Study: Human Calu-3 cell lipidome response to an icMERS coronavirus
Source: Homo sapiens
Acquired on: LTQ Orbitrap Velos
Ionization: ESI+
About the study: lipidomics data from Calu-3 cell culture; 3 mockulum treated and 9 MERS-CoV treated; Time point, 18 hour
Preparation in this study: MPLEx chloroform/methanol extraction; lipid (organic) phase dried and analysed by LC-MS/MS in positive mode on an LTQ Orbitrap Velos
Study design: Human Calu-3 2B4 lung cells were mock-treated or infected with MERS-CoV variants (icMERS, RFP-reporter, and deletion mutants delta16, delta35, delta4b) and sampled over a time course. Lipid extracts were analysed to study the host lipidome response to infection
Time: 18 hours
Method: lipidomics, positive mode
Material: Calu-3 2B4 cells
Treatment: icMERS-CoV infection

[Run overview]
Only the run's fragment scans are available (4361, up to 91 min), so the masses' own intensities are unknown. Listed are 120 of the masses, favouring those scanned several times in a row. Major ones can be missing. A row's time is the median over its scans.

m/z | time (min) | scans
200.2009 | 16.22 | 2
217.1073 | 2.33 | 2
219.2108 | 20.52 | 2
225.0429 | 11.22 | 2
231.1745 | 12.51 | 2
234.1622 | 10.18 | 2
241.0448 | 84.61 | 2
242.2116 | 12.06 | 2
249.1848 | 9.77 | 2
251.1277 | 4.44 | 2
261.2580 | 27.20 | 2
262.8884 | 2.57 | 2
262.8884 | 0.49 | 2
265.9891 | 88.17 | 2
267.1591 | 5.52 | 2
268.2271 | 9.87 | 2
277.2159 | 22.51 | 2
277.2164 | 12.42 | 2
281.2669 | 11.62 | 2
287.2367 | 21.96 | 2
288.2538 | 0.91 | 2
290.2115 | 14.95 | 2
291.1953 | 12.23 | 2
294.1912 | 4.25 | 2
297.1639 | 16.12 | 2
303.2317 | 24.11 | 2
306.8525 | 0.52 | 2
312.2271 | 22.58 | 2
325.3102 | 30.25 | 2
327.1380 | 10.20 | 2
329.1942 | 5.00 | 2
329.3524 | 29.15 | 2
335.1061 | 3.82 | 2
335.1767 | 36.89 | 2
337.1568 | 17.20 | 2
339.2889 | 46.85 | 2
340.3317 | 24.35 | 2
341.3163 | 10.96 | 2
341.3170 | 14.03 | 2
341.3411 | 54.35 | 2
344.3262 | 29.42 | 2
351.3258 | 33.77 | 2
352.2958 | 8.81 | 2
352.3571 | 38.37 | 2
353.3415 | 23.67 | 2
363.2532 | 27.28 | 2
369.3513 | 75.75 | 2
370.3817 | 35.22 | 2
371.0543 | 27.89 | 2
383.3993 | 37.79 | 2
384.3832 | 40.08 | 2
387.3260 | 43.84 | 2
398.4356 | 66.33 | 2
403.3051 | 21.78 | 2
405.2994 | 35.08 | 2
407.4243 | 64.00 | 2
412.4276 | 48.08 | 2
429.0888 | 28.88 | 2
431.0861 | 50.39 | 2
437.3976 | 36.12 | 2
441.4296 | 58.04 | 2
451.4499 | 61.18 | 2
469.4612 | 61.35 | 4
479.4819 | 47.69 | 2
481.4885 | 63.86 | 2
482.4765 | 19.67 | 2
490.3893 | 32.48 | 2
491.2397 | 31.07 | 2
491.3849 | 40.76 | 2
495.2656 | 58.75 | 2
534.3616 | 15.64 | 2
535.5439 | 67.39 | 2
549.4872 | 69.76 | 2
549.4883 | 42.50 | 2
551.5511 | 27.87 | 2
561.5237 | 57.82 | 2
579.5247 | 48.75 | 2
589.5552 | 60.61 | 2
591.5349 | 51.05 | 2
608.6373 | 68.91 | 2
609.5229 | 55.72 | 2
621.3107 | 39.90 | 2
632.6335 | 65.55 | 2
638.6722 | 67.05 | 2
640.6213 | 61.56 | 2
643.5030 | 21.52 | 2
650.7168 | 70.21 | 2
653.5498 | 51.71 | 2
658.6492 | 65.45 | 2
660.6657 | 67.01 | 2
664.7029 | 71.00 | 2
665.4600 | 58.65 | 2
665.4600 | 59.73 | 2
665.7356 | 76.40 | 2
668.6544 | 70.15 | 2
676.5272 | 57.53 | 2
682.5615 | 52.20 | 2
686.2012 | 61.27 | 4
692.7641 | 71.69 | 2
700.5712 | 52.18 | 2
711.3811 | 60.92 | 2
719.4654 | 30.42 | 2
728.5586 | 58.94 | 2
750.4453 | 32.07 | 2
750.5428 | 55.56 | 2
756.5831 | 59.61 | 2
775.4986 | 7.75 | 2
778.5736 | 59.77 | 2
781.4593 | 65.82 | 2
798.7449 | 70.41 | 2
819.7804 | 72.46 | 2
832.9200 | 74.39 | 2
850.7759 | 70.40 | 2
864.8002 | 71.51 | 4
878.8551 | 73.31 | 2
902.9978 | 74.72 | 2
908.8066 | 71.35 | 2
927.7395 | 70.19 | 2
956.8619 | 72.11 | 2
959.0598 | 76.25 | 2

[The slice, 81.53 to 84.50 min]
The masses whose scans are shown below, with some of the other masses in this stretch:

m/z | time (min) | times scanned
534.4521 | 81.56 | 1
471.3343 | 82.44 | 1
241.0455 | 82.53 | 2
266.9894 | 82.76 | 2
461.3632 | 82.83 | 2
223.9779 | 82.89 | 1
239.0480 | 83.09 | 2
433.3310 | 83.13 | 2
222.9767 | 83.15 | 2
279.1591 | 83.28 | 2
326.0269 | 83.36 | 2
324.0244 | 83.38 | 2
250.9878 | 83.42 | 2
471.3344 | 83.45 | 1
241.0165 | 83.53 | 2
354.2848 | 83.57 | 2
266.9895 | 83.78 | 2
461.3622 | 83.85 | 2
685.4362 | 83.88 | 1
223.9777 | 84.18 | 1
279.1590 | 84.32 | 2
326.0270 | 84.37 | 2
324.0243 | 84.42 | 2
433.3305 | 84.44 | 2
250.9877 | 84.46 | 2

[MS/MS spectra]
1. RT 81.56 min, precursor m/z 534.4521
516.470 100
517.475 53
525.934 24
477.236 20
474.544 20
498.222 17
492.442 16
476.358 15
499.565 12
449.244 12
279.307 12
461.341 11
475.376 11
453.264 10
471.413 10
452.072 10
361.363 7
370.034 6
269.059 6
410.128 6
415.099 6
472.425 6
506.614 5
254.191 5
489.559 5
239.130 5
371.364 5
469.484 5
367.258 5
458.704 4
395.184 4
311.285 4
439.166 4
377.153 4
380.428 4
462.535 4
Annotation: Ion formula probably C33H60NO4+.

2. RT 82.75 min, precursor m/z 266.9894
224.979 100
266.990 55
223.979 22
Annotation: Likely inorganic or metal-containing ion.

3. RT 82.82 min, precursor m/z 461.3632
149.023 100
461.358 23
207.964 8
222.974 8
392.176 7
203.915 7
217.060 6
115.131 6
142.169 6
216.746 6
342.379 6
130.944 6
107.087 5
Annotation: Ion formula probably C29H49O4+. This scan alone may not settle the call.
Candidates for C29H48O4 [M+H]+, with the chance of each:
  11% 1-O-decyl 2-O-undecyl benzene-1,2-dicarboxylate, CCCCCCCCCCCOC(=O)c1ccccc1C(=O)OCCCCCCCCCC
  89% something else
Assigned peaks:
  461.358 C29H49O4+ (precursor)
  149.023 C8H5O3+

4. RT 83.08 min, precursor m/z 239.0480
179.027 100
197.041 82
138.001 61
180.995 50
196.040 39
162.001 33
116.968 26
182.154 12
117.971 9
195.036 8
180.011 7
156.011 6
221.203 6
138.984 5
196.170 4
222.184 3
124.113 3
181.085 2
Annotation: Likely inorganic or metal-containing ion. This scan alone may not settle the call.

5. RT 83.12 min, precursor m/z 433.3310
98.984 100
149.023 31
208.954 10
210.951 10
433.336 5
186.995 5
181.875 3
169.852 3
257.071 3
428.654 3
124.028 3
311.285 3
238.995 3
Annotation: Ion formula probably C27H45O4+. This scan alone may not settle the call. Some main peaks are unassigned, so the spectrum may be mixed.

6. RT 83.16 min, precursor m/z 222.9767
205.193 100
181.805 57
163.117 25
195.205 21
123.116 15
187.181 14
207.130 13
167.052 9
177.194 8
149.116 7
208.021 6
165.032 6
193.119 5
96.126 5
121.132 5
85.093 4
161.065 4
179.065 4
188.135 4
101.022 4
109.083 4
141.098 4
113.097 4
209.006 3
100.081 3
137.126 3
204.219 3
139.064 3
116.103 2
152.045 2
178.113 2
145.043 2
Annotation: Likely inorganic or metal-containing ion. This scan alone may not settle the call.

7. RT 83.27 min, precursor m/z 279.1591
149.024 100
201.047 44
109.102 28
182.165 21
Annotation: Likely formula C16H22O4 ([M+H]+, ion C16H23O4+). Class: Benzene and substituted derivatives.
Candidates for C16H22O4 [M+H]+, with the chance of each:
  34% Dibutyl phthalate, CCCCOC(=O)c1ccccc1C(=O)OCCCC
  6% Diisobutyl phthalate, CC(C)COC(=O)c1ccccc1C(=O)OCC(C)C
  4% Octyl hydrogen phthalate, CCCCCCCCOC(=O)c1ccccc1C(=O)O
  3% 2-Methyl butyl propyl phthalate, CCCOC(=O)c1ccccc1C(=O)OCC(C)CC
  53% something else
Assigned peaks:
  149.024 C8H5O3+
  109.102 C8H13+

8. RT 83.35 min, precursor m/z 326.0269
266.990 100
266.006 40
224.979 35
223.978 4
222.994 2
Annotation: Losses from the precursor: C2H4O2 to 266.006. Tentative formulas, best first: C14H7F3NO5+, score 0.35. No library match.

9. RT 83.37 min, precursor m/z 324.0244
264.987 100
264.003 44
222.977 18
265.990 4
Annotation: Losses from the precursor: C2H4O2 to 264.003. Tentative formulas, best first: C8H16KNO8P+, score 0.47. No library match.

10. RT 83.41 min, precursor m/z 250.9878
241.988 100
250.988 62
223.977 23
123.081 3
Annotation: Likely inorganic or metal-containing ion.

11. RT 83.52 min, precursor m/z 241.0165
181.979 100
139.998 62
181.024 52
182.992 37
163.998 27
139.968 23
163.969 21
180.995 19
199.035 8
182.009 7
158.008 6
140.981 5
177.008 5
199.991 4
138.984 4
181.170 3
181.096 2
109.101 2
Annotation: Probably not a sample metabolite as such: calcium adduct ion, CaC4H13N2O5S+.

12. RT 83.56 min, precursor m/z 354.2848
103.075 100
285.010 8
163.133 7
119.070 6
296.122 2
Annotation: Ion formula probably C17H40NO6+. Class: Organooxygen compounds.
Candidates for C17H36O6 [M+NH4]+, with the chance of each:
  47% CCCCOCCOCCOCOCCOCCOCCCC
  53% something else
Assigned peaks:
  163.133 C8H19O3+
  119.070 C5H11O3+
  103.075 C5H11O2+

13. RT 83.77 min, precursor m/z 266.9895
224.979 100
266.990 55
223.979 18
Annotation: Likely inorganic or metal-containing ion.

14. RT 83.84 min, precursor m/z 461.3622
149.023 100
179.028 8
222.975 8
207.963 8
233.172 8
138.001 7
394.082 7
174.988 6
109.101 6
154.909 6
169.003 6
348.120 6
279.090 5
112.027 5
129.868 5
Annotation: Likely formula C29H48O4 ([M+H]+, ion C29H49O4+). Class: Benzene and substituted derivatives. This scan alone may not settle the call.
Candidates for C29H48O4 [M+H]+, with the chance of each:
  9% 1-O-decyl 2-O-undecyl benzene-1,2-dicarboxylate, CCCCCCCCCCCOC(=O)c1ccccc1C(=O)OCCCCCCCCCC
  5% 2-henicosoxycarbonylbenzoic acid, CCCCCCCCCCCCCCCCCCCCCOC(=O)c1ccccc1C(=O)O
  86% something else
Assigned peaks:
  149.023 C8H5O3+
  109.101 C8H13+

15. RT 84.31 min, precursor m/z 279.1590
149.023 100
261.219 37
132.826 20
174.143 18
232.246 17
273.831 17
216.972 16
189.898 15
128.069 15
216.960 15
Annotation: Likely formula C16H22O4 ([M+H]+, ion C16H23O4+).

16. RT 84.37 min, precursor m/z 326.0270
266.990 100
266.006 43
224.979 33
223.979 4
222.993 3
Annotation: Losses from the precursor: C2H4O2 to 266.006. Tentative formulas, best first: C14H9NNaO7+, score 0.57; C14H7F3NO5+, score 0.31; C12H12N3O4S2+, score 0.11. Top candidate: [M+Na]+ of C14H9NO7. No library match.

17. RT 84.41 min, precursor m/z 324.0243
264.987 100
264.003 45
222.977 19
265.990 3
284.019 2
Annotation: Losses from the precursor: C2H4O2 to 264.003. Tentative formulas, best first: C11H12NNaO7P+, score 0.42; C6H16NO10P2+, score 0.12. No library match.

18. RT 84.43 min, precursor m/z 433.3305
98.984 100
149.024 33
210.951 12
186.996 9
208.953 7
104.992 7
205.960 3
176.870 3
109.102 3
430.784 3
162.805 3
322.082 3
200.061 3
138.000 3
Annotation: Ion formula probably C27H45O4+. This scan alone may not settle the call. Some main peaks are unassigned, so the spectrum may be mixed.

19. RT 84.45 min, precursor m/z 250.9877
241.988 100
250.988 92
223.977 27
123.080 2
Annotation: Likely inorganic or metal-containing ion.

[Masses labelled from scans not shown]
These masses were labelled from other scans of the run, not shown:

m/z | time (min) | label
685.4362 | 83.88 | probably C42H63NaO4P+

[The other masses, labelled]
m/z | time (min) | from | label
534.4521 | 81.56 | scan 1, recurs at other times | tentatively C33H60NO4+ (perhaps background, or a peak's tail)
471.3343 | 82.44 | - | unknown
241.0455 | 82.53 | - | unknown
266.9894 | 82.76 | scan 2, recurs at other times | probably an inorganic or metal-containing ion (perhaps background, or a peak's tail)
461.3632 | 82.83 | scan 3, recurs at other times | tentatively C29H49O4+ (perhaps background, or a peak's tail)
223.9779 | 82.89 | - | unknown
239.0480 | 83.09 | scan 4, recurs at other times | probably an inorganic or metal-containing ion (perhaps background, or a peak's tail)
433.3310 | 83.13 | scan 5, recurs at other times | tentatively C27H45O4+ (the spectrum may be mixed) (perhaps background, or a peak's tail)
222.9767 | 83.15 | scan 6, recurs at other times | probably an inorganic or metal-containing ion (perhaps background, or a peak's tail)
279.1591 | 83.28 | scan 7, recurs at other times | probably C16H22O4 [M+H]+ (perhaps background, or a peak's tail)
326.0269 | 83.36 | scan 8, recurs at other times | unknown (perhaps background, or a peak's tail)
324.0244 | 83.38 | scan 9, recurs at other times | unknown (perhaps background, or a peak's tail)
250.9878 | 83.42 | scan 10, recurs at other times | probably an inorganic or metal-containing ion (perhaps background, or a peak's tail)
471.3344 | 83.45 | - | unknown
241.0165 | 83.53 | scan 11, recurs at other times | probably a calcium adduct ion (perhaps background, or a peak's tail)
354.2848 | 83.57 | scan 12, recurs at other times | tentatively C17H40NO6+ (perhaps background, or a peak's tail)
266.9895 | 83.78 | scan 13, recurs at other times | probably an inorganic or metal-containing ion (perhaps background, or a peak's tail)
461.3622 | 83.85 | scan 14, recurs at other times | probably C29H48O4 [M+H]+ (perhaps background, or a peak's tail)
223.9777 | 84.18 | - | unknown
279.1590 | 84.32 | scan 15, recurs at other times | probably C16H22O4 [M+H]+ (perhaps background, or a peak's tail)
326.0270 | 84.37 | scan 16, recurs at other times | unknown (perhaps background, or a peak's tail)
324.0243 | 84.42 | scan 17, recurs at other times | unknown (perhaps background, or a peak's tail)
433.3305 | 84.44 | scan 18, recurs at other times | tentatively C27H45O4+ (the spectrum may be mixed) (perhaps background, or a peak's tail)
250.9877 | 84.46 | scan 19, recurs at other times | probably an inorganic or metal-containing ion (perhaps background, or a peak's tail)